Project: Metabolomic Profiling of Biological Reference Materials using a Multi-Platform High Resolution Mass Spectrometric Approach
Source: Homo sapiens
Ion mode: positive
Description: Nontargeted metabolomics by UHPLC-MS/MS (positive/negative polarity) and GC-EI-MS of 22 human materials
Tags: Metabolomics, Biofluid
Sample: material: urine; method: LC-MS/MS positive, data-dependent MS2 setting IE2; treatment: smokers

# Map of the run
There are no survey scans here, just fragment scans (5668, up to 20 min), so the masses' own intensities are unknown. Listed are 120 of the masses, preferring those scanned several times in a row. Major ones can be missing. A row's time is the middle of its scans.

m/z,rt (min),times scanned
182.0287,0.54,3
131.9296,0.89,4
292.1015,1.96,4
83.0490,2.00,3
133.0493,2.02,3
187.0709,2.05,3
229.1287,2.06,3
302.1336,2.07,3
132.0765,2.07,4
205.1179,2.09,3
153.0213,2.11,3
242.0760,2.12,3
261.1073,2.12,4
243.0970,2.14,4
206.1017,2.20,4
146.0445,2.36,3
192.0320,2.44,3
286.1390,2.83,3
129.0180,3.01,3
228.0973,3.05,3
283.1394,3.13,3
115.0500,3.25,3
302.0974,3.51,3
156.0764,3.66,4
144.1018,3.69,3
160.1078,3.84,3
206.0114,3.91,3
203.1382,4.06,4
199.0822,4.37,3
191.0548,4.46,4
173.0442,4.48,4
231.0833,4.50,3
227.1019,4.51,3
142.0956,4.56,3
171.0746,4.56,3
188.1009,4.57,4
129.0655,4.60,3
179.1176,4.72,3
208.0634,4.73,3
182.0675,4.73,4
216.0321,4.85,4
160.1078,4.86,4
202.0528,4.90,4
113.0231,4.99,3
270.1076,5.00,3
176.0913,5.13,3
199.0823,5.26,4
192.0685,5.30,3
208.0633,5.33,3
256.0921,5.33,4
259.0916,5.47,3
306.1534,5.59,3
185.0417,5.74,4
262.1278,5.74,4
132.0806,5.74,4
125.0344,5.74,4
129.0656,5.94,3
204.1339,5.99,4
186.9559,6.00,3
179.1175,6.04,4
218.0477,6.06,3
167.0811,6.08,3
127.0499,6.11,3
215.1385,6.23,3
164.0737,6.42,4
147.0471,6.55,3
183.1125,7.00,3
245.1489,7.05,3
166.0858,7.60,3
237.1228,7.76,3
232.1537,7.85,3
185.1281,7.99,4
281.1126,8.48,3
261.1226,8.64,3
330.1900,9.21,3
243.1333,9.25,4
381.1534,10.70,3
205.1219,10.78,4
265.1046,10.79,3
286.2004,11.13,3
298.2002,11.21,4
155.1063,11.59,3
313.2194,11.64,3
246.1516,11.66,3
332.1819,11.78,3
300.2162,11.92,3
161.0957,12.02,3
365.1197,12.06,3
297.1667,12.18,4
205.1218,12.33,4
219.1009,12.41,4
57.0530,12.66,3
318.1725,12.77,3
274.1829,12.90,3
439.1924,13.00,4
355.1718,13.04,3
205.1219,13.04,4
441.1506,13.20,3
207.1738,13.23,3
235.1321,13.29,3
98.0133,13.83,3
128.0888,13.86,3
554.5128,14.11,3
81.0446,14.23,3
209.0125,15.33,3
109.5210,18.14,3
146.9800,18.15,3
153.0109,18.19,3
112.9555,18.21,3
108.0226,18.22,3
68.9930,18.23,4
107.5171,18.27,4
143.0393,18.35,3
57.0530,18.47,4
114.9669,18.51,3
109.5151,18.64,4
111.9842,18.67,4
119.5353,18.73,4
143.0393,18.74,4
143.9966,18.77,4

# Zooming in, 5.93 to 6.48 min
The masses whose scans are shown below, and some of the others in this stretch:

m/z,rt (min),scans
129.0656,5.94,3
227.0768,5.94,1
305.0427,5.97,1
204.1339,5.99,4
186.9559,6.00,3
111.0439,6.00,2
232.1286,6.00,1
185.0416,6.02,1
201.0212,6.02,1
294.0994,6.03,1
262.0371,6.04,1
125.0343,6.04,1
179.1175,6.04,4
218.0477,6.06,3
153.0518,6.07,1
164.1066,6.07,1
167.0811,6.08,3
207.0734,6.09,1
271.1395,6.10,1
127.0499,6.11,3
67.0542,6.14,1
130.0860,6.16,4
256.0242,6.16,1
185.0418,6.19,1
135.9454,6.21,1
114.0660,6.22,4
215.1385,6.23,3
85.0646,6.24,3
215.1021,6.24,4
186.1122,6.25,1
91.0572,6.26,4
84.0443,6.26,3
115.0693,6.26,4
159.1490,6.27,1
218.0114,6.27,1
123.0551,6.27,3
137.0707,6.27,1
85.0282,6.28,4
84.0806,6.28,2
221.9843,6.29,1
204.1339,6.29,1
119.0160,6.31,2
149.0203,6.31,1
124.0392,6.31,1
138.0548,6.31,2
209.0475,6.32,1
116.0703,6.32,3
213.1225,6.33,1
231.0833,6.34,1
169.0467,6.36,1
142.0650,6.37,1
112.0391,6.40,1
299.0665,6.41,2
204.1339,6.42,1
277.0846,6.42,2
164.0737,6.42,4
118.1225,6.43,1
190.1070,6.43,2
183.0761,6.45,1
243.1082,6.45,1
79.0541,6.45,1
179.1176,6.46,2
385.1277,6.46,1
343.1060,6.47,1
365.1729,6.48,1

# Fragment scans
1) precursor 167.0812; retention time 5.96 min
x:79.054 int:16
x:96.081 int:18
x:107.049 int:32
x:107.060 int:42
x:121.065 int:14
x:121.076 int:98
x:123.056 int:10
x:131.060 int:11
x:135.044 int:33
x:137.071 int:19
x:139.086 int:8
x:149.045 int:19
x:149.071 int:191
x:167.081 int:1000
Composition C8H11N2O2+; not identified further. Class: Diazines.

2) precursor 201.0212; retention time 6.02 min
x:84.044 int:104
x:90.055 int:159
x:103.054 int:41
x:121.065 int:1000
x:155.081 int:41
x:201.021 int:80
Composition C8H9O4S+; not identified further. This ion alone may not settle the call.

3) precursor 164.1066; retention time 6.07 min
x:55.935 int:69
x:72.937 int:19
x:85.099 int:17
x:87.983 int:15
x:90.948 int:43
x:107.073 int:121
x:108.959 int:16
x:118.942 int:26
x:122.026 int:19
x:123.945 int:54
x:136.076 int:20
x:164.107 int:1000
Precursor loses C2H4 to 136.076. Ion C10H14NO+, likely [M+H]+ of C10H13NO; structure open.

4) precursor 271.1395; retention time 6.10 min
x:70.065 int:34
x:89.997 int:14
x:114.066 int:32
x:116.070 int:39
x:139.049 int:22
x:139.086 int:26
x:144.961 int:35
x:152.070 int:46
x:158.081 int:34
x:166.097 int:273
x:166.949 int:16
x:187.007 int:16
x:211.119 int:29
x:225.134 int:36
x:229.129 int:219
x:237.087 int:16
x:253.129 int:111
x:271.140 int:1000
Ion C11H19N4O4+, likely [M+H]+ of C11H18N4O4; structure open. Class: Carboxylic acids and derivatives.
Chance of each structure for C11H18N4O4 [M+H]+: CC(=O)NC(CCCN=C1NC(=O)C(C)N1)C(=O)O (in silico) (20%); none of these (80%)

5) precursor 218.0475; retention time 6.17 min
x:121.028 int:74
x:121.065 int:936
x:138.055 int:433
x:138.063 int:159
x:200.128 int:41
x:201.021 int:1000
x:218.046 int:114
Precursor loses NH3 to 201.021. Tentatively Tyramine O-sulfate, NCCc1ccc(OS(=O)(=O)O)cc1 (C8H11NO4S, [M+H]+). Class: Organic sulfuric acids and derivatives.
Chance of each structure for C8H11NO4S [M+H]+: Tyramine O-sulfate, NCCc1ccc(OS(=O)(=O)O)cc1 (53%); none of these (47%)

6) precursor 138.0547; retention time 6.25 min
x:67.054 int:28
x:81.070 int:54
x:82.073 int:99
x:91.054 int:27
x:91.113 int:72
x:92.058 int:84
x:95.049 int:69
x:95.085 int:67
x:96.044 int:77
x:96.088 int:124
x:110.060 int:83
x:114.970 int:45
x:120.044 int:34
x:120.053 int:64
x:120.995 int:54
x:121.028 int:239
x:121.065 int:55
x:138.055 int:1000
Precursor loses NH3 to 121.028, CO to 110.060, C2H2O to 96.044, HNCO to 95.049. Peaks explained: 121.028 C7H5O2+, 110.060 C6H8NO+. Composition C7H8NO2+; not identified further.

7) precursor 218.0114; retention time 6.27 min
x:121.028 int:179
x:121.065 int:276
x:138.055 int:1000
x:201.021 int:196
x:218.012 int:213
Precursor loses SO3 to 138.055. Tentative composition C7H8NO5S+.
Chance of each structure for C7H7NO5S [M+H]+: COc1ccc2c(c1N)OS(=O)(=O)O2 (13%); none of these (87%)

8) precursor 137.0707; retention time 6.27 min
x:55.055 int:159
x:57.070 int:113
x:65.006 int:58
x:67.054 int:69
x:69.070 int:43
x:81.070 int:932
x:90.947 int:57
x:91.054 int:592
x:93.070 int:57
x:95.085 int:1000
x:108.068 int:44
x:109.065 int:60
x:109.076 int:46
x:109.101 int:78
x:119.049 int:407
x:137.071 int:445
Composition C7H9N2O+; not identified further. Possibly formed in the source.

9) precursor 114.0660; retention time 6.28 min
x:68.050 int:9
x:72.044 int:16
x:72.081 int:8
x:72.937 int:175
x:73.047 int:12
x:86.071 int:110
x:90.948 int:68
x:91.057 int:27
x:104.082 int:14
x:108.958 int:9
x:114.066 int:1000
Precursor loses CO to 86.071. Composition C4H8N3O+; not identified further. Possibly formed in the source.

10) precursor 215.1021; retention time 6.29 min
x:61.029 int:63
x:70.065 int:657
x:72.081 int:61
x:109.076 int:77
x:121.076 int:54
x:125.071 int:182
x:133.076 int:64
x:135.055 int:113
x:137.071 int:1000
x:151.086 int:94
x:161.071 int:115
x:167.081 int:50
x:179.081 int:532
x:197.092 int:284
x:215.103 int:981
Ion C9H15N2O4+, likely [M+H]+ of C9H14N2O4; structure open. Class: Diazines.
Chance of each structure for C9H14N2O4 [M+H]+: 1-(5-methylpyrazin-2-yl)butane-1,2,3,4-tetrol, Cc1cnc(C(O)C(O)C(O)CO)cn1 (21%); 1-(6-methylpyrazin-2-yl)butane-1,2,3,4-tetrol, Cc1cncc(C(O)C(O)C(O)CO)n1 (15%); 1-(5-methylpyridazin-4-yl)butane-1,2,3,4-tetrol, Cc1cnncc1C(O)C(O)C(O)CO (3%); Cc1nccnc1C(O)C(O)C(O)CO (in silico) (3%); none of these (58%)

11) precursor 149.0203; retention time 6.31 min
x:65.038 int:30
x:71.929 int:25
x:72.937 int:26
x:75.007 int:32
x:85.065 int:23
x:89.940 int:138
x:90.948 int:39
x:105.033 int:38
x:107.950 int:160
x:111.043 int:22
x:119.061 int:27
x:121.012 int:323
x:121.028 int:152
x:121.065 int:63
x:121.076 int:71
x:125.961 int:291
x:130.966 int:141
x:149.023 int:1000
Likely inorganic or metal-containing ion.

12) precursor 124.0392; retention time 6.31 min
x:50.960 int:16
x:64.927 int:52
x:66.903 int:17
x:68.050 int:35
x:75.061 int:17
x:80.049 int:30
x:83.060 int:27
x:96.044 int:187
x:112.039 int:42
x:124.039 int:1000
Precursor loses CO to 96.044, CO2 to 80.049. Assigned product ions: 96.044 C5H6NO+, 80.049 C5H6N+, 68.050 C4H6N+. Ion C6H6NO2+, likely [M+H]+ of C6H5NO2; structure open.

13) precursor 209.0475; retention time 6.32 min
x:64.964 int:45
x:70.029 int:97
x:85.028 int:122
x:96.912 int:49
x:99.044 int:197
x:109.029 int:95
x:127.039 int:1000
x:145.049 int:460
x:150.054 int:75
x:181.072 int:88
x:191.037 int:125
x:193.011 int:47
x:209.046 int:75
Assigned ions: 191.037 C7H11O4S+, 145.049 C6H9O4+, 127.039 C6H7O3+, 99.044 C5H7O2+. Tentative composition C7H13O5S+.

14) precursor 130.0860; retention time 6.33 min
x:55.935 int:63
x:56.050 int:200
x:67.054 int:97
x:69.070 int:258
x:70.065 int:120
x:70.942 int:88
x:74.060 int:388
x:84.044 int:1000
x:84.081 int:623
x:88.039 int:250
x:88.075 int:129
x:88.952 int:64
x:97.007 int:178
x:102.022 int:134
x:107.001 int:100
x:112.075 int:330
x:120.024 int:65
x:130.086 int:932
Fragment formulas: 84.081 C5H10N+, 84.044 C4H6NO+. Composition C6H12NO2+; not identified further. Class: Carboxylic acids and derivatives.

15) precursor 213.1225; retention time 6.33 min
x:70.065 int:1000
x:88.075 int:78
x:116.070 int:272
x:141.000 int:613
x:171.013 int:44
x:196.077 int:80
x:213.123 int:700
[M+H]+ of C10H16N2O3; a weak lead is Pro-Pro, O=C(O)C1CCCN1C(=O)C1CCCN1 or something close to it. Class: Carboxylic acids and derivatives.

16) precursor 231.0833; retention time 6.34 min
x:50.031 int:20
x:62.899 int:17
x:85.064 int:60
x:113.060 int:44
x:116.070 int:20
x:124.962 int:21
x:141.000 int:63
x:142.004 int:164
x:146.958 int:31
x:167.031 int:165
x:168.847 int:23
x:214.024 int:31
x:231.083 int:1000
Tentative composition C8H16NaO6+.

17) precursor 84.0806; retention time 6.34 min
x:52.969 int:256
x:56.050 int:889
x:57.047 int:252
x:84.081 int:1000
Ion C5H10N+, likely [M+H]+ of C5H9N; structure open.
Chance of each structure for C5H9N [M+H]+: Pentanenitrile, CCCCC#N (18%); 2-Methylbutyronitrile, CCC(C)C#N (6%); 1-methyl-1-azaspiro[2.2]pentane, CN1CC12CC2 (4%); none of these (72%)

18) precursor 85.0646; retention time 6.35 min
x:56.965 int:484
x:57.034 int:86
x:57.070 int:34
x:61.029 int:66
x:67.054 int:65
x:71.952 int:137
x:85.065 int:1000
Precursor loses H2O to 67.054, C2H4 to 57.034. Fragments: 67.054 C5H7+, 57.070 C4H9+, 57.034 C3H5O+. Ion C5H9O+, likely [M+H]+ of C5H8O; structure open.

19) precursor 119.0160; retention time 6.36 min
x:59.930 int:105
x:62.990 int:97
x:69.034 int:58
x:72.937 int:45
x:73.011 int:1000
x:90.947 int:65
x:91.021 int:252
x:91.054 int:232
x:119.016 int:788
Precursor loses CO to 91.021, CH2O2 to 73.011. Tentative composition C4H7O2S+.

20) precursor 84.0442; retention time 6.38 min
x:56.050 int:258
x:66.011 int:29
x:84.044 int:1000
Precursor loses CO to 56.050. Ion C4H6NO+, likely [M+H]+ of C4H5NO; structure open. A better scan would help confirm this.
Chance of each structure for C4H5NO [M+H]+: 3-methylideneazetidin-2-one, C=C1CNC1=O (8%); allyl isocyanate, C=CCN=C=O (4%); 3-ethenylaziridin-2-one, C=CC1NC1=O (3%); none of these (85%)

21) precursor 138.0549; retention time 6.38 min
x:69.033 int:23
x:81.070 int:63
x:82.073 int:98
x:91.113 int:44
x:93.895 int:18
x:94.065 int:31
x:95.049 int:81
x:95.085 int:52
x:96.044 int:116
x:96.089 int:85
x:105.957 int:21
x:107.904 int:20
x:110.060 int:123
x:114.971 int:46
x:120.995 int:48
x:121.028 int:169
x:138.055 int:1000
Assigned product ions: 121.028 C7H5O2+, 110.060 C6H8NO+, 96.044 C5H6NO+, 95.049 C6H7O+, 94.065 C6H8N+, 69.033 C4H5O+. Composition C7H8NO2+; not identified further.

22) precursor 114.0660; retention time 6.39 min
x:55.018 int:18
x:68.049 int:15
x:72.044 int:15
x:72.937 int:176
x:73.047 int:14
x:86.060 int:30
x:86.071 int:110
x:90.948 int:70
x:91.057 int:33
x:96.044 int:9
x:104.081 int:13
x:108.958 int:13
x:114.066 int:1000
Precursor loses CO to 86.071. Tentative composition C4H8N3O+. The call may need more than this one scan.

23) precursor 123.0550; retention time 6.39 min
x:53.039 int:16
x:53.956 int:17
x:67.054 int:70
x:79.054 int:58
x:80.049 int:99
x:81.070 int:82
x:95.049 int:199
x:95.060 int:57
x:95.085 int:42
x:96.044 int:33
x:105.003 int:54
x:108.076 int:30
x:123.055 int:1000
Precursor loses HCN to 96.044, CO to 95.060, HNCO to 80.049. Peaks explained: 95.060 C5H7N2+, 80.049 C5H6N+, 67.054 C5H7+. Ion C6H7N2O+, likely [M+H]+ of C6H6N2O; structure open.

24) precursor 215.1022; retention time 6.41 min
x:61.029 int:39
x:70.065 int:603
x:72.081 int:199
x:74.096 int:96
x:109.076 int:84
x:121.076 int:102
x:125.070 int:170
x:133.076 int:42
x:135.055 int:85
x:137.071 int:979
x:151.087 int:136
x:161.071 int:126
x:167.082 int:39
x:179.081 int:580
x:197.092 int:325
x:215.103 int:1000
Fragments: 197.092 C9H13N2O3+, 179.081 C9H11N2O2+, 137.071 C7H9N2O+, 70.065 C4H8N+. Ion C9H15N2O4+, likely [M+H]+ of C9H14N2O4; structure open. Class: Diazines.
Chance of each structure for C9H14N2O4 [M+H]+: 1-(5-methylpyrazin-2-yl)butane-1,2,3,4-tetrol, Cc1cnc(C(O)C(O)C(O)CO)cn1 (21%); 1-(6-methylpyrazin-2-yl)butane-1,2,3,4-tetrol, Cc1cncc(C(O)C(O)C(O)CO)n1 (15%); 1-(5-methylpyridazin-4-yl)butane-1,2,3,4-tetrol, Cc1cnncc1C(O)C(O)C(O)CO (3%); Cc1nccnc1C(O)C(O)C(O)CO (in silico) (3%); none of these (58%)

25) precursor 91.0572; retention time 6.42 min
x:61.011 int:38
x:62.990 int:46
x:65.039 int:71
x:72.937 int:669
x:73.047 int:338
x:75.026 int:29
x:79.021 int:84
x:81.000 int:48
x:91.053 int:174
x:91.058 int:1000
Precursor loses H2O to 73.047. No formula scored well. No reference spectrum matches.

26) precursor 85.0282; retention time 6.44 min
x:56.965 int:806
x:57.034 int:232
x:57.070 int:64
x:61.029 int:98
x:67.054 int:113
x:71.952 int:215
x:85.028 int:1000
Precursor loses CO to 57.034. Composition C4H5O2+; not identified further. Possibly formed in the source.

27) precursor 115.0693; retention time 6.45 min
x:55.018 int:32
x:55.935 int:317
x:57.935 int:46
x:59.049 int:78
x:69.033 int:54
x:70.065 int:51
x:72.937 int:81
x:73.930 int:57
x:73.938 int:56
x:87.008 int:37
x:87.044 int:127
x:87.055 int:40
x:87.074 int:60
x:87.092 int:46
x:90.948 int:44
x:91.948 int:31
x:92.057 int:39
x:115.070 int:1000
Precursor loses CO to 87.074. No formula scored well. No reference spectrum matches.

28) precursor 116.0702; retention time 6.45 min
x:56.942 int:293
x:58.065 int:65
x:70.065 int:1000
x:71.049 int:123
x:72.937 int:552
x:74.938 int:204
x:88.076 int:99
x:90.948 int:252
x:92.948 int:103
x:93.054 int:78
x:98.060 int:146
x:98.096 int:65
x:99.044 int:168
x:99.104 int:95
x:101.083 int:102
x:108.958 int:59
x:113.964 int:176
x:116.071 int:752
Precursor loses NH3 to 99.044, H2O to 98.060, CH3NO to 71.049, CH2O2 to 70.065. Fragments: 99.044 C5H7O2+, 98.060 C5H8NO+, 71.049 C4H7O+, 70.065 C4H8N+. Likely Proline, O=C(O)C1CCCN1 (C5H9NO2, [M+H]+).

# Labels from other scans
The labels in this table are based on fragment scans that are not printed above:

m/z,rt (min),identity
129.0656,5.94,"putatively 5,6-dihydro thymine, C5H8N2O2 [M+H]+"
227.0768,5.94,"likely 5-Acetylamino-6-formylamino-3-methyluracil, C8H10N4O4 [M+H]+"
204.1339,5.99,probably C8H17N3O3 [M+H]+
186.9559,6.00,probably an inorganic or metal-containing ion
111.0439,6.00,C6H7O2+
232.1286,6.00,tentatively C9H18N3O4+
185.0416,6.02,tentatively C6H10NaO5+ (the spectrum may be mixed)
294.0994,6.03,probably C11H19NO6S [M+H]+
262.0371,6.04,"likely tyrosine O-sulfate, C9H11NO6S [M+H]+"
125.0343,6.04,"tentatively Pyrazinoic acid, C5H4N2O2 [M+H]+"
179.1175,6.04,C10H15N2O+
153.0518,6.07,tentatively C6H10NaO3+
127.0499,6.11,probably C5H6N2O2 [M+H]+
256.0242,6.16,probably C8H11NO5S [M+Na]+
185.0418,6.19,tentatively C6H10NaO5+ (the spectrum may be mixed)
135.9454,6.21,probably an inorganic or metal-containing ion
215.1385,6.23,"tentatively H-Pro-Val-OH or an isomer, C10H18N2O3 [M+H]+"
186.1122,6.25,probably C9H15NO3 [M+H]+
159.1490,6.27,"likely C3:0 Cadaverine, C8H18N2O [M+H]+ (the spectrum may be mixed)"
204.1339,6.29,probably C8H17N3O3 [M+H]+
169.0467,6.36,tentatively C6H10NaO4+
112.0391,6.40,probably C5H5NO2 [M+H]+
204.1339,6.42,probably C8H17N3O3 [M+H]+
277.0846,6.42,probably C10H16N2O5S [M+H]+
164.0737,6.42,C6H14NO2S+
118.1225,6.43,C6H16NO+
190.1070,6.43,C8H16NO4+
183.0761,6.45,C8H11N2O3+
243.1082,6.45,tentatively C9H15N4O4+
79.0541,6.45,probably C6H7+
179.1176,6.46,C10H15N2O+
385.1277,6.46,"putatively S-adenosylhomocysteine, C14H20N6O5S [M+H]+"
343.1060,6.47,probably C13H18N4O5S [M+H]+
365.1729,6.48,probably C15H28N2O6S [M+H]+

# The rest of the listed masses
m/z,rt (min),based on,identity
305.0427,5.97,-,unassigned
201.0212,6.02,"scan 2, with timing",probably [M+H-NH3]+ of the molecule that gives 218.0477 (tentatively Tyramine O-sulfate)
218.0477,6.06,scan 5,"tentatively Tyramine O-sulfate, C8H11NO4S [M+H]+"
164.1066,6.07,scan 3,probably C10H13NO [M+H]+
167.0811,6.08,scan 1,C8H11N2O2+
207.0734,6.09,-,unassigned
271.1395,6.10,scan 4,probably C11H18N4O4 [M+H]+
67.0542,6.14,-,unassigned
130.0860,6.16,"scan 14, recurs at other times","C6H12NO2+ (perhaps background, or a peak's tail)"
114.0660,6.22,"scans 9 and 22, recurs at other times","probably C4H8N3O+ (perhaps background, or a peak's tail)"
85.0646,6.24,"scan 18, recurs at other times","probably C5H8O [M+H]+ (perhaps background, or a peak's tail)"
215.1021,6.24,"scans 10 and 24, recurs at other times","probably C9H14N2O4 [M+H]+ (perhaps background, or a peak's tail)"
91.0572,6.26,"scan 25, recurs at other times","unassigned (perhaps background, or a peak's tail)"
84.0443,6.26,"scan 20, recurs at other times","probably C4H5NO [M+H]+ (perhaps background, or a peak's tail)"
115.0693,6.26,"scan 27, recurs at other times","unassigned (perhaps background, or a peak's tail)"
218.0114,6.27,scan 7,tentatively C7H8NO5S+
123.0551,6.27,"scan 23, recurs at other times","probably C6H6N2O [M+H]+ (perhaps background, or a peak's tail)"
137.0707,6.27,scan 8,probably C7H9N2O+
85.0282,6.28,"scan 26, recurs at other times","probably C4H5O2+ (perhaps background, or a peak's tail)"
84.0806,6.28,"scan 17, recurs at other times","probably C5H9N [M+H]+ (perhaps background, or a peak's tail)"
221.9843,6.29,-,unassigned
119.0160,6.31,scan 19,tentatively C4H7O2S+
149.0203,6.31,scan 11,probably an inorganic or metal-containing ion
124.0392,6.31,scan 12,probably C6H5NO2 [M+H]+
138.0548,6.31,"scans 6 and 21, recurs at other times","probably C7H8NO2+ (perhaps background, or a peak's tail)"
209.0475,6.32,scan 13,tentatively C7H13O5S+
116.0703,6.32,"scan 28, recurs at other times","likely Proline, C5H9NO2 [M+H]+ (perhaps background, or a peak's tail)"
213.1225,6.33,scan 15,"tentatively Pro-Pro or an isomer, C10H16N2O3 [M+H]+"
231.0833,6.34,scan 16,tentatively C8H16NaO6+
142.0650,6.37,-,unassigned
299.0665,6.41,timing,probably [M+Na]+ of the molecule that gives 277.0846 (C10H16N2O5S)

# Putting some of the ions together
- At 6.06 min, 2 masses probably come from one molecule, tentatively Tyramine O-sulfate (C8H11NO4S): 218.0477 [M+H]+ and 201.0212 [M+H-NH3]+.
- At 6.42 min, 2 masses probably come from one molecule, C10H16N2O5S: 277.0846 [M+H]+ and 299.0665 [M+Na]+.